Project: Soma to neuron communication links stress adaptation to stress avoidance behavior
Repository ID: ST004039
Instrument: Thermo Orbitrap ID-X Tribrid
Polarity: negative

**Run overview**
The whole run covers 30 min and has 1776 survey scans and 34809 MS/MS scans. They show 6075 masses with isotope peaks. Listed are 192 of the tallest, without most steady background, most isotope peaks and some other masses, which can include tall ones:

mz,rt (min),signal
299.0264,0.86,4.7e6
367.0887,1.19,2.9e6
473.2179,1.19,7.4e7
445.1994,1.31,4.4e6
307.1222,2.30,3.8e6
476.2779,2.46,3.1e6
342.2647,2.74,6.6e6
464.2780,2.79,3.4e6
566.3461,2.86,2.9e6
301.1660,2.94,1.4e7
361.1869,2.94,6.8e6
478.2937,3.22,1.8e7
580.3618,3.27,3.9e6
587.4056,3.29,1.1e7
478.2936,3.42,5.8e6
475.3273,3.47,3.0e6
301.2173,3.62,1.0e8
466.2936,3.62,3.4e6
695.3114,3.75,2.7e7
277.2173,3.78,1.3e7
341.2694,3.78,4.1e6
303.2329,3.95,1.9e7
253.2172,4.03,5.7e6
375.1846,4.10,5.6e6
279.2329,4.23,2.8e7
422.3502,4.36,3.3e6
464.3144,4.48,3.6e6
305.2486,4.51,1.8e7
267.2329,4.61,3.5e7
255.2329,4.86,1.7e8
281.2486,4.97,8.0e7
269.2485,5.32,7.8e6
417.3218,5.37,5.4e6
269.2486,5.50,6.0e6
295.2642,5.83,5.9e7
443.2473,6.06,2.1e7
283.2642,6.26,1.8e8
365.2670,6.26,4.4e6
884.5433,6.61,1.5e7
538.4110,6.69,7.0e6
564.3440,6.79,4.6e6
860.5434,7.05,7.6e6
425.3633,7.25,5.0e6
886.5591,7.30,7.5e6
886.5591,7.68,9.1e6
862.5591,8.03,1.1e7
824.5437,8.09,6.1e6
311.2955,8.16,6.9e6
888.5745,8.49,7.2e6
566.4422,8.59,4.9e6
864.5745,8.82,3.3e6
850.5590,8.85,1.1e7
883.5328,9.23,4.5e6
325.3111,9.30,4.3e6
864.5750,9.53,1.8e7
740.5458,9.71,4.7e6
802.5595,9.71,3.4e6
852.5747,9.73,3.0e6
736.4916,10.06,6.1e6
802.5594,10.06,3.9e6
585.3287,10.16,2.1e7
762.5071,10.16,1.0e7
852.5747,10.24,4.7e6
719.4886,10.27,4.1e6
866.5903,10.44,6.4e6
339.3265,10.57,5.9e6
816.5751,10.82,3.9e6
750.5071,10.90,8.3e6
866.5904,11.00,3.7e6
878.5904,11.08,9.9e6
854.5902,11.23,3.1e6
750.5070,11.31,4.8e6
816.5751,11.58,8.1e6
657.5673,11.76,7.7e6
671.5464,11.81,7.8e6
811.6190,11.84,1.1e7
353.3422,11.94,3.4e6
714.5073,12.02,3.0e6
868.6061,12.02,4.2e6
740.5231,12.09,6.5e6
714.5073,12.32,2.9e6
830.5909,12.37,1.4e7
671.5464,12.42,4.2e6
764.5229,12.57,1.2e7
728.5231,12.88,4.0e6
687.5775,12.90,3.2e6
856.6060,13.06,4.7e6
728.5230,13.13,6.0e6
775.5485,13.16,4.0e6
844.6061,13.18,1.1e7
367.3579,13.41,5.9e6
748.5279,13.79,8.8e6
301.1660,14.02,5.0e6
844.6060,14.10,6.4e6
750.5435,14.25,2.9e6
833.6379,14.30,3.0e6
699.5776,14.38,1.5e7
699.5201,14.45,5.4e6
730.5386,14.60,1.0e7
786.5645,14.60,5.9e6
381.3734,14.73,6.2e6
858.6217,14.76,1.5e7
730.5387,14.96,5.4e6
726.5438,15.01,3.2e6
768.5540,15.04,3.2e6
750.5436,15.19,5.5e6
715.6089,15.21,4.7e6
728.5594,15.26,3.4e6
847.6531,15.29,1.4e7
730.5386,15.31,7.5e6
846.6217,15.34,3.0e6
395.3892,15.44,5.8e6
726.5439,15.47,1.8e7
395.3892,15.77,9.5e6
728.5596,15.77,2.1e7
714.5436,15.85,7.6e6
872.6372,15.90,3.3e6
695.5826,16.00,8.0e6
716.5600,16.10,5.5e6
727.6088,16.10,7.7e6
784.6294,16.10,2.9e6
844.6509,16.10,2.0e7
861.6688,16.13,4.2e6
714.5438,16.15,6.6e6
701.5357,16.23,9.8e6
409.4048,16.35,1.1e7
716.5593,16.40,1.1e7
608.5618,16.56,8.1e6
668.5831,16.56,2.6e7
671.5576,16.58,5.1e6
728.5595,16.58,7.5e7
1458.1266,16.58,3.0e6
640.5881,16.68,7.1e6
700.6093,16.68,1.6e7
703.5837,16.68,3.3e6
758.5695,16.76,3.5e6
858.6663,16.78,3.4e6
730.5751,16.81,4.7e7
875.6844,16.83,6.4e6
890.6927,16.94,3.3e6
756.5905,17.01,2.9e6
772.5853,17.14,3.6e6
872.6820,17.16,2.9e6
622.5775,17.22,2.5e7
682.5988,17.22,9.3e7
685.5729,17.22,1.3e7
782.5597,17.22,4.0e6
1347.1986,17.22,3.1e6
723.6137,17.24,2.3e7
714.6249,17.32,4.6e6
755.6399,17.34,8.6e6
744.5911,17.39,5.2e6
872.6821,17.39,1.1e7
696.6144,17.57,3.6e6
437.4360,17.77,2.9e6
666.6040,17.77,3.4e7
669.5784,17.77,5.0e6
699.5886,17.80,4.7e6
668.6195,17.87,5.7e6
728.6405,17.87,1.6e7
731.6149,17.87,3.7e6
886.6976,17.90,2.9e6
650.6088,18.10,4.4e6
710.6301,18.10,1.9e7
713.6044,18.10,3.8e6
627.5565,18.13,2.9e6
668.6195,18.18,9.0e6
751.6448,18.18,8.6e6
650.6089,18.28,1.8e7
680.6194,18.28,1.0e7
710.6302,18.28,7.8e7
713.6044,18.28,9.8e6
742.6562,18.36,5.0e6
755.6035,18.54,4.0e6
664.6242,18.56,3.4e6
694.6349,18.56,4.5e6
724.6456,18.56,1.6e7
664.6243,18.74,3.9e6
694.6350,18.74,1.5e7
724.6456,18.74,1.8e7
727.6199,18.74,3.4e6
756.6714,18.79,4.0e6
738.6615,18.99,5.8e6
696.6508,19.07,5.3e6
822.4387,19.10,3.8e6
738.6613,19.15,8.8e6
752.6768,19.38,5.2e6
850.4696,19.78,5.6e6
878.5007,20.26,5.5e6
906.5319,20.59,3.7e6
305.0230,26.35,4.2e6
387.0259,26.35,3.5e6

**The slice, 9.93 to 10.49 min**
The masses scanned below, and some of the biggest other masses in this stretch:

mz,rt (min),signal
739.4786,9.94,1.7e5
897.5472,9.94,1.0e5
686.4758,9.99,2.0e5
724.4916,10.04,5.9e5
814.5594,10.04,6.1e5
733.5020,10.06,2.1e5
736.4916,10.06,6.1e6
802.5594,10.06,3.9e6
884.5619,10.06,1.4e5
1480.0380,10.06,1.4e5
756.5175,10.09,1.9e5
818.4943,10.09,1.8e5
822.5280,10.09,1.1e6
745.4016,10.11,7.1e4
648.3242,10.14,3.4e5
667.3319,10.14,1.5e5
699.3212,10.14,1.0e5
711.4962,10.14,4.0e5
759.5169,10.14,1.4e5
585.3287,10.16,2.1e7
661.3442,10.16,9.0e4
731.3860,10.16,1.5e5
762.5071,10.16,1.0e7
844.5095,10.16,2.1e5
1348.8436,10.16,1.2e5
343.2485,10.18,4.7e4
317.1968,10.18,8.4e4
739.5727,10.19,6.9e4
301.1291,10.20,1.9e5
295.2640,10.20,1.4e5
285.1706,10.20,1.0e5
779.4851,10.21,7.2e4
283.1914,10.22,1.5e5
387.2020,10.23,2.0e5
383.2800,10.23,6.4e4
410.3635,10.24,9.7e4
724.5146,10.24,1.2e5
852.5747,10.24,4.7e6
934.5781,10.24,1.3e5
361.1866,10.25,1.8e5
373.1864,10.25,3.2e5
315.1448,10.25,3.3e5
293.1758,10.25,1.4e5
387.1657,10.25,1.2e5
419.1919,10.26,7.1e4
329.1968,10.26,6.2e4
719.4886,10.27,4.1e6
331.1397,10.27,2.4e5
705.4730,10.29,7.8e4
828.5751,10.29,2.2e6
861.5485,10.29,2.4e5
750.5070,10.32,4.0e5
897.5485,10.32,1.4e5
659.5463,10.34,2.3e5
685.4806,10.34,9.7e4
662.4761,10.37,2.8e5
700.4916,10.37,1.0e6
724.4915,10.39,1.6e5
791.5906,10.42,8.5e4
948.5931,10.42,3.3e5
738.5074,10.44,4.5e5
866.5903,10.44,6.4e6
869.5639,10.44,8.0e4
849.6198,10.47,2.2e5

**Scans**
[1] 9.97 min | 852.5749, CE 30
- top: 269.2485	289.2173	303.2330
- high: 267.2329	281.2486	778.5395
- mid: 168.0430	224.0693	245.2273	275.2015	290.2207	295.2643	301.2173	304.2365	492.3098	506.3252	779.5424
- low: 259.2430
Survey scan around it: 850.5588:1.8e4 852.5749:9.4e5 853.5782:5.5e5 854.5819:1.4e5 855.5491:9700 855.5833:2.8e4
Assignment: [M+CH3COO]- of PC 37:5, C45H80NO8P (rule-based lipid annotation).
Peak assignments:
778.5395 = C44H77NO8P-
506.3252 = C25H49NO7P-
492.3098 = C24H47NO7P-
303.2330 = C20H31O2-
301.2173 = C20H29O2-
295.2643 = C19H35O2-
289.2173 = C19H29O2-
281.2486 = C18H33O2-
275.2015 = C18H27O2-
269.2485 = C17H33O2-
267.2329 = C17H31O2-
259.2430 = C19H31-
245.2273 = C18H29-
224.0693 = C7H15NO5P-
168.0430 = C4H11NO4P-

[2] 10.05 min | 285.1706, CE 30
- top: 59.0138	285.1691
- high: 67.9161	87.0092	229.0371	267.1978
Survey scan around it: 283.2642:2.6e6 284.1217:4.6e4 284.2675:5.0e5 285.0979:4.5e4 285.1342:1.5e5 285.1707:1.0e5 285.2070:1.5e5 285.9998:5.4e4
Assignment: The ion is C15H25O5-. Confidence 0.91.
Peak assignments:
285.1691 = C15H25O5- precursor
87.0092 = C3H3O3-
59.0138 = C2H3O2-

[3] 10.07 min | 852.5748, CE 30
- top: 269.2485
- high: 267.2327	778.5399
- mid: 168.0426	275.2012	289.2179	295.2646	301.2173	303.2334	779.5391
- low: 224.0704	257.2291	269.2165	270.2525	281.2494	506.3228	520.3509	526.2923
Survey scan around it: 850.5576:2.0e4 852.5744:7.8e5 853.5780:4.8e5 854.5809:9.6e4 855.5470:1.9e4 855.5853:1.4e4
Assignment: Lipid: PC 37:5 (C45H80NO8P, [M+CH3COO]-).
Peak assignments:
778.5399 = C44H77NO8P-
303.2334 = C20H31O2-
301.2173 = C20H29O2-
295.2646 = C19H35O2-
289.2179 = C19H29O2-
275.2012 = C18H27O2-
269.2485 = C17H33O2-
267.2327 = C17H31O2-
168.0426 = C4H11NO4P-

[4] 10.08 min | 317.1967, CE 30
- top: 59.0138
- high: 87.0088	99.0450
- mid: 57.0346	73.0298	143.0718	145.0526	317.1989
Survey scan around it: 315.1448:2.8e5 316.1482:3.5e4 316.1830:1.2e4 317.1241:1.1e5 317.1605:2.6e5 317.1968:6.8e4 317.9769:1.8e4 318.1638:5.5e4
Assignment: The ion is C16H29O6-. Confidence 0.98.
Peak assignments:
317.1989 = C16H29O6- precursor
143.0718 = C7H11O3-
99.0450 = C5H7O2-
87.0088 = C3H3O3-
73.0298 = C3H5O2-
59.0138 = C2H3O2-
57.0346 = C3H5O-

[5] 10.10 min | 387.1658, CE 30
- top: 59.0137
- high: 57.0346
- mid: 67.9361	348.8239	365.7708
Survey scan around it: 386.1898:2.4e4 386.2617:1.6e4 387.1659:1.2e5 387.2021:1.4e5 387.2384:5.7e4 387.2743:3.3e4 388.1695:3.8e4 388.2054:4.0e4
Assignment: The ion is C18H27O9-. Confidence 0.90.
Peak assignments:
59.0137 = C2H3O2-
57.0346 = C3H5O-

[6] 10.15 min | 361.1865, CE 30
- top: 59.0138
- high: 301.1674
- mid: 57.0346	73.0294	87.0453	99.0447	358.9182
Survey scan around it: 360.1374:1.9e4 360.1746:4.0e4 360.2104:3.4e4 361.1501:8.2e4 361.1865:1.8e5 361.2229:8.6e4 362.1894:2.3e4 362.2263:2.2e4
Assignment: The ion is C17H29O8-. Confidence 0.99.
Peak assignments:
99.0447 = C5H7O2-
87.0453 = C4H7O2-
73.0294 = C3H5O2-
59.0138 = C2H3O2-
57.0346 = C3H5O-

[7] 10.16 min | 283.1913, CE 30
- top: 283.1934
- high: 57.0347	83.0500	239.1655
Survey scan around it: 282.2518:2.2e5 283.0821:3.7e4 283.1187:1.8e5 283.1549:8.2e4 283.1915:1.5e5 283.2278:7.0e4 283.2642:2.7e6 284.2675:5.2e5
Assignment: The ion is C16H27O4-. Confidence 0.98.
Peak assignments:
283.1934 = C16H27O4- precursor
239.1655 = C14H23O3-
83.0500 = C5H7O-
57.0347 = C3H5O-

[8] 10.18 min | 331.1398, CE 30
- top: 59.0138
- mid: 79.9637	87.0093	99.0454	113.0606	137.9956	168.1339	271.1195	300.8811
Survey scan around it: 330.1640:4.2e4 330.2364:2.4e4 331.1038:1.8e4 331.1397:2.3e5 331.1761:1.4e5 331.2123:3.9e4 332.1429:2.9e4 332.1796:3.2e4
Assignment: The ion is C15H23O8-. Confidence 0.99.
Peak assignments:
271.1195 = C13H19O6-
113.0606 = C6H9O2-
99.0454 = C5H7O2-
87.0093 = C3H3O3-
59.0138 = C2H3O2-

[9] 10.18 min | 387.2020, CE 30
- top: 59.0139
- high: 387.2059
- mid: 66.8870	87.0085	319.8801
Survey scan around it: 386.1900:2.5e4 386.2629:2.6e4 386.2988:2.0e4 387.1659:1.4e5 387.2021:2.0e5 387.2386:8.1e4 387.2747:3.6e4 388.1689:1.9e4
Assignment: The ion is C19H31O8-. Confidence 0.95.
Peak assignments:
387.2059 = C19H31O8- precursor
87.0085 = C3H3O3-
59.0139 = C2H3O2-

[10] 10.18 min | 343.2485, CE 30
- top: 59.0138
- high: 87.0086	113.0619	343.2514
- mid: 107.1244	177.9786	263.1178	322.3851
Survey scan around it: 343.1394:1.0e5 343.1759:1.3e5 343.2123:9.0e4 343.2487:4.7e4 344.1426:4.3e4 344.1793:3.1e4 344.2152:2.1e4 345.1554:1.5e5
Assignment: The ion is C19H35O5-. This ion alone may not settle the call. Confidence 0.97.
Peak assignments:
343.2514 = C19H35O5- precursor
87.0086 = C3H3O3-
59.0138 = C2H3O2-

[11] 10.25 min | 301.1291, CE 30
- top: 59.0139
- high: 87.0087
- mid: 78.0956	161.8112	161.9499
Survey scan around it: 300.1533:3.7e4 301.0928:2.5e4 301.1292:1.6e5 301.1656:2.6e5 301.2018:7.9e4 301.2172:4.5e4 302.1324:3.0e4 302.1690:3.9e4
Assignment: Tentative composition C14H21O7-. Confidence 0.85. The spectrum may be mixed.
Peak assignments:
87.0087 = C3H3O3-
59.0139 = C2H3O2-

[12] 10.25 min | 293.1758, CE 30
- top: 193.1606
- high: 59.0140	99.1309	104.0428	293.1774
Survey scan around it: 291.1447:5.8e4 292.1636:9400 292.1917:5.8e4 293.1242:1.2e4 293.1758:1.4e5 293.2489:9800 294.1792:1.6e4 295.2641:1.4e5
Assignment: Tentative composition C17H25O4-. Confidence 0.87.
Peak assignments:
293.1774 = C17H25O4- precursor
193.1606 = C13H21O-
59.0140 = C2H3O2-

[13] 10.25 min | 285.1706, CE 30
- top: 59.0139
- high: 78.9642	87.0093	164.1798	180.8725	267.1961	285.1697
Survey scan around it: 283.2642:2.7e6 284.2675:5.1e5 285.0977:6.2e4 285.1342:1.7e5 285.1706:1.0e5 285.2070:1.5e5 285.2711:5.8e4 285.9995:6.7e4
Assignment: Tentative composition C15H25O5-. This scan alone may not settle the call. Confidence 0.89. The spectrum may be mixed.
Peak assignments:
285.1697 = C15H25O5- precursor
87.0093 = C3H3O3-
59.0139 = C2H3O2-

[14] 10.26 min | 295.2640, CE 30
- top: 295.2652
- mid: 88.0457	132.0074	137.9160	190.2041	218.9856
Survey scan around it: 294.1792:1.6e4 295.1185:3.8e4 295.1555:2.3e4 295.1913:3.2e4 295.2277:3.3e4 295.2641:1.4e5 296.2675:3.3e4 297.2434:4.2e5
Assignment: Tentative composition C19H35O2-. This scan alone may not settle the call.

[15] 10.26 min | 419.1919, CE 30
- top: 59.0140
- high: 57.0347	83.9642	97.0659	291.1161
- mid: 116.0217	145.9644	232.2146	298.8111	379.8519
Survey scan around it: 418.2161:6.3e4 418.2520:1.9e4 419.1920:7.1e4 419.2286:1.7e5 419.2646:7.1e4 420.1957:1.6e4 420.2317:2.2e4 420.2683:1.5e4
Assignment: Tentative composition C19H31O10-. Confidence 0.54. The spectrum may be mixed.
Peak assignments:
97.0659 = C6H9O-
59.0140 = C2H3O2-
57.0347 = C3H5O-

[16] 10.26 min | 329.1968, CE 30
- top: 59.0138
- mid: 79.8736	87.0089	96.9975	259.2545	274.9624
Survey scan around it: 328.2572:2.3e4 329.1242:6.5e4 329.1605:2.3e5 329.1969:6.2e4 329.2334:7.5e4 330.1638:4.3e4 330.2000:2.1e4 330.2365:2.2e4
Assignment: Tentative composition C17H29O6-. Confidence 0.61. The spectrum may be mixed.
Peak assignments:
87.0089 = C3H3O3-
59.0138 = C2H3O2-

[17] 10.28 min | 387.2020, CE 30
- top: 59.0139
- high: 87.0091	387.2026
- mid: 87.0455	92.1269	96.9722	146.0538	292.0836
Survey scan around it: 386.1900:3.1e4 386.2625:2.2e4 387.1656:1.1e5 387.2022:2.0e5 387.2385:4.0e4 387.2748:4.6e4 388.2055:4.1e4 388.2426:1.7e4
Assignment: Tentative composition C19H31O8-. Confidence 0.81. The spectrum may be mixed.
Peak assignments:
387.2026 = C19H31O8- precursor
87.0455 = C4H7O2-
87.0091 = C3H3O3-
59.0139 = C2H3O2-

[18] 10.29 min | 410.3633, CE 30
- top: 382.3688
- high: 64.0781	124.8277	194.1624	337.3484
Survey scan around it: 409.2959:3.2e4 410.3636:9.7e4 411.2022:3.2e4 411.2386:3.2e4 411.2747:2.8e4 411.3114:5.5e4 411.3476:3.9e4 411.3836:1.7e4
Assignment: The ion is C25H48NO3-. Confidence 0.95.
Peak assignments:
382.3688 = C24H48NO2-
337.3484 = C23H45O-

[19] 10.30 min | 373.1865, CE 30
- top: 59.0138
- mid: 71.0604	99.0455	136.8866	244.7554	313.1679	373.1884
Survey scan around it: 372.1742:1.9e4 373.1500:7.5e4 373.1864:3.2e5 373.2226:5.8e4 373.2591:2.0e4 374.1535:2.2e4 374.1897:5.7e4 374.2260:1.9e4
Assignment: The ion is C18H29O8-. This scan alone may not settle the call. Confidence 0.96.
Peak assignments:
373.1884 = C18H29O8- precursor
99.0455 = C5H7O2-
59.0138 = C2H3O2-

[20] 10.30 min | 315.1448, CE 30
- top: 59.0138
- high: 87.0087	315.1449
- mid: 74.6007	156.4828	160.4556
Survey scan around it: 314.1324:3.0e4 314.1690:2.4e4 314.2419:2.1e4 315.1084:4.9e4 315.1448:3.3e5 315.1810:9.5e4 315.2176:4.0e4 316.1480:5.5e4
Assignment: Tentative composition C15H23O7-. Confidence 0.68.
Peak assignments:
315.1449 = C15H23O7- precursor
87.0087 = C3H3O3-
59.0138 = C2H3O2-

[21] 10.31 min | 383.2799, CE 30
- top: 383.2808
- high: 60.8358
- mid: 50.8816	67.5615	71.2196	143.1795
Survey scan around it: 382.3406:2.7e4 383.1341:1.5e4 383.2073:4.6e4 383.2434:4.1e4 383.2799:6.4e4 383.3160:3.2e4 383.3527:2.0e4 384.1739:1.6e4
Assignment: Tentative composition C22H39O5-. This scan alone may not settle the call. The spectrum may be mixed.

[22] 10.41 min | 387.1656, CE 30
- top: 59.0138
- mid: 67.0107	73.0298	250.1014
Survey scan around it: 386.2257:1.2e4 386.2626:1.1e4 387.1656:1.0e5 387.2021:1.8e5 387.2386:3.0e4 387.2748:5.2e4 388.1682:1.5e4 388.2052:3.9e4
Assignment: The ion is C18H27O9-. Confidence 0.92.
Peak assignments:
73.0298 = C3H5O2-
59.0138 = C2H3O2-

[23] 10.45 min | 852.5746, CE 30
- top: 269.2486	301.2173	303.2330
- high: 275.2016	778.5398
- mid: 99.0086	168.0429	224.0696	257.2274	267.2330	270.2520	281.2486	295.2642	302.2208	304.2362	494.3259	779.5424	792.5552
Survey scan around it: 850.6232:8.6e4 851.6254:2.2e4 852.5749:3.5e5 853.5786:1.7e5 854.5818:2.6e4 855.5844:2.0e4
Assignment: Ion C47H83NO10P-, likely [M+CH3COO]- of C45H80NO8P; structure open. Confidence 0.94. Likely class: Glycerophospholipids.
Peak assignments:
792.5552 = C45H79NO8P-
778.5398 = C44H77NO8P-
494.3259 = C24H49NO7P-
303.2330 = C20H31O2-
301.2173 = C20H29O2-
295.2642 = C19H35O2-
281.2486 = C18H33O2-
275.2016 = C18H27O2-
269.2486 = C17H33O2-
267.2330 = C17H31O2-
257.2274 = C19H29-
224.0696 = C7H15NO5P-
168.0429 = C4H11NO4P-
99.0086 = C4H3O3-

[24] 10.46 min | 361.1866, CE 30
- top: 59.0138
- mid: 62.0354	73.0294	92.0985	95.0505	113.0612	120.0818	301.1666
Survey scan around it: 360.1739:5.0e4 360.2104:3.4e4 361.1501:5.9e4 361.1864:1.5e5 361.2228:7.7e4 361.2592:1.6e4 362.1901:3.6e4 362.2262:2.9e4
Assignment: The ion is C17H29O8-. Confidence 0.99.
Peak assignments:
301.1666 = C15H25O6-
113.0612 = C6H9O2-
95.0505 = C6H7O-
73.0294 = C3H5O2-
59.0138 = C2H3O2-

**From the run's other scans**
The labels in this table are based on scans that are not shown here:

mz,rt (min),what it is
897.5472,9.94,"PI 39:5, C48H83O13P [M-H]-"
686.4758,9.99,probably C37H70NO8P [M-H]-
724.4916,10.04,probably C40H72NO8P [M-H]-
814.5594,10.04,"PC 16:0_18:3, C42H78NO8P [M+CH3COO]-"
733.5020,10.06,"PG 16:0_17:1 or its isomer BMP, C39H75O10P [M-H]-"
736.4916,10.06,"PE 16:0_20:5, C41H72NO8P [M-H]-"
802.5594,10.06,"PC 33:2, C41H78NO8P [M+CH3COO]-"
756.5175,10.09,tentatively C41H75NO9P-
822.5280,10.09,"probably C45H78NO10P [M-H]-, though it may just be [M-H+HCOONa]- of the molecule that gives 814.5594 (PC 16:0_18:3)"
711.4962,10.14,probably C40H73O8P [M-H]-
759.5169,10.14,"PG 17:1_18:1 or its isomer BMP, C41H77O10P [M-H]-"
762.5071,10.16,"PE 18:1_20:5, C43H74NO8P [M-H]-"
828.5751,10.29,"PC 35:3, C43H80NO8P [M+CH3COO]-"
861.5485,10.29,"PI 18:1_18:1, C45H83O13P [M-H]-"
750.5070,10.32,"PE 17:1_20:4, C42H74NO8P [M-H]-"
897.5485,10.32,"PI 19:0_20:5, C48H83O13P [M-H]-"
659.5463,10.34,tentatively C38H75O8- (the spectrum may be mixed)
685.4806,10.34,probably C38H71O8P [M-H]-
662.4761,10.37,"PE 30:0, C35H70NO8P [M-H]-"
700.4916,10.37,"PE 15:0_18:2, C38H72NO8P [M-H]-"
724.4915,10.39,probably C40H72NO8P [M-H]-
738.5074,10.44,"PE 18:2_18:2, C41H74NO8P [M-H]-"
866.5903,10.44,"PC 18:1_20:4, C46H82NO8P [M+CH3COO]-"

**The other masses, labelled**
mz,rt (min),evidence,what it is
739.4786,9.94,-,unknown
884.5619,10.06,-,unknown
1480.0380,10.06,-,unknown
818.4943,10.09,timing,probably [M-H+CH3COONa]- of the molecule that gives 736.4916 (PE 16:0_20:5)
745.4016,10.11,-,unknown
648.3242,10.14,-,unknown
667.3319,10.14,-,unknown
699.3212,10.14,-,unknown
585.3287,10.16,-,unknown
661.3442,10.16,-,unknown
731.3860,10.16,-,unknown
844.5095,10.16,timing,probably [M-H+CH3COONa]- of the molecule that gives 762.5071 (PE 18:1_20:5)
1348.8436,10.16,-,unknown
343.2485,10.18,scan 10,probably C19H35O5-
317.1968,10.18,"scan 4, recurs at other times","C16H29O6- (perhaps background, or a peak's tail)"
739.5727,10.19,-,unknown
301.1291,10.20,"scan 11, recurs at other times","tentatively C14H21O7- (the spectrum may be mixed) (perhaps background, or a peak's tail)"
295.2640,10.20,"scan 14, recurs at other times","tentatively C19H35O2- (perhaps background, or a peak's tail)"
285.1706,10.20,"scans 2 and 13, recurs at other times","C15H25O5- (perhaps background, or a peak's tail)"
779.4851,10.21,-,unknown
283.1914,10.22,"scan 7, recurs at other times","C16H27O4- (perhaps background, or a peak's tail)"
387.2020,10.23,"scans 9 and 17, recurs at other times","C19H31O8- (perhaps background, or a peak's tail)"
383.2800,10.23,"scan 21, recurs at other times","tentatively C22H39O5- (the spectrum may be mixed) (perhaps background, or a peak's tail)"
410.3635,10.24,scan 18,C25H48NO3-
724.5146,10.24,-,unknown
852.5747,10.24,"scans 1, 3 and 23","PC 37:5, C45H80NO8P [M+CH3COO]-"
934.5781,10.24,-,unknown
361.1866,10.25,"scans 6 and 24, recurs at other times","C17H29O8- (perhaps background, or a peak's tail)"
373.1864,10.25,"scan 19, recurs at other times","probably C18H29O8- (perhaps background, or a peak's tail)"
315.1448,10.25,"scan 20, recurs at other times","tentatively C15H23O7- (perhaps background, or a peak's tail)"
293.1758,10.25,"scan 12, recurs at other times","tentatively C17H25O4- (perhaps background, or a peak's tail)"
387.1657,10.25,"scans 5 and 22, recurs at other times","C18H27O9- (perhaps background, or a peak's tail)"
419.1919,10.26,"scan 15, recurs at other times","tentatively C19H31O10- (the spectrum may be mixed) (perhaps background, or a peak's tail)"
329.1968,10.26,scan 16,tentatively C17H29O6- (the spectrum may be mixed)
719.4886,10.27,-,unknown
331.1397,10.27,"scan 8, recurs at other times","C15H23O8- (perhaps background, or a peak's tail)"
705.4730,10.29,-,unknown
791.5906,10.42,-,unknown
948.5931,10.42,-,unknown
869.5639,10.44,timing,probably [M+NO3]- of the molecule that gives 866.5903 (PC 18:1_20:4)
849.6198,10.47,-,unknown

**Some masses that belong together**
- At 10.06 min, 2 masses probably come from one molecule, PE 16:0_20:5 (C41H72NO8P): 736.4916 [M-H]- and 818.4943 [M-H+CH3COONa]-.
- At 10.16 min, 2 masses probably come from one molecule, PE 18:1_20:5 (C43H74NO8P): 762.5071 [M-H]- and 844.5095 [M-H+CH3COONa]-.
- At 10.44 min, 2 masses probably come from one molecule, PC 18:1_20:4 (C46H82NO8P): 866.5903 [M+CH3COO]- and 869.5639 [M+NO3]-.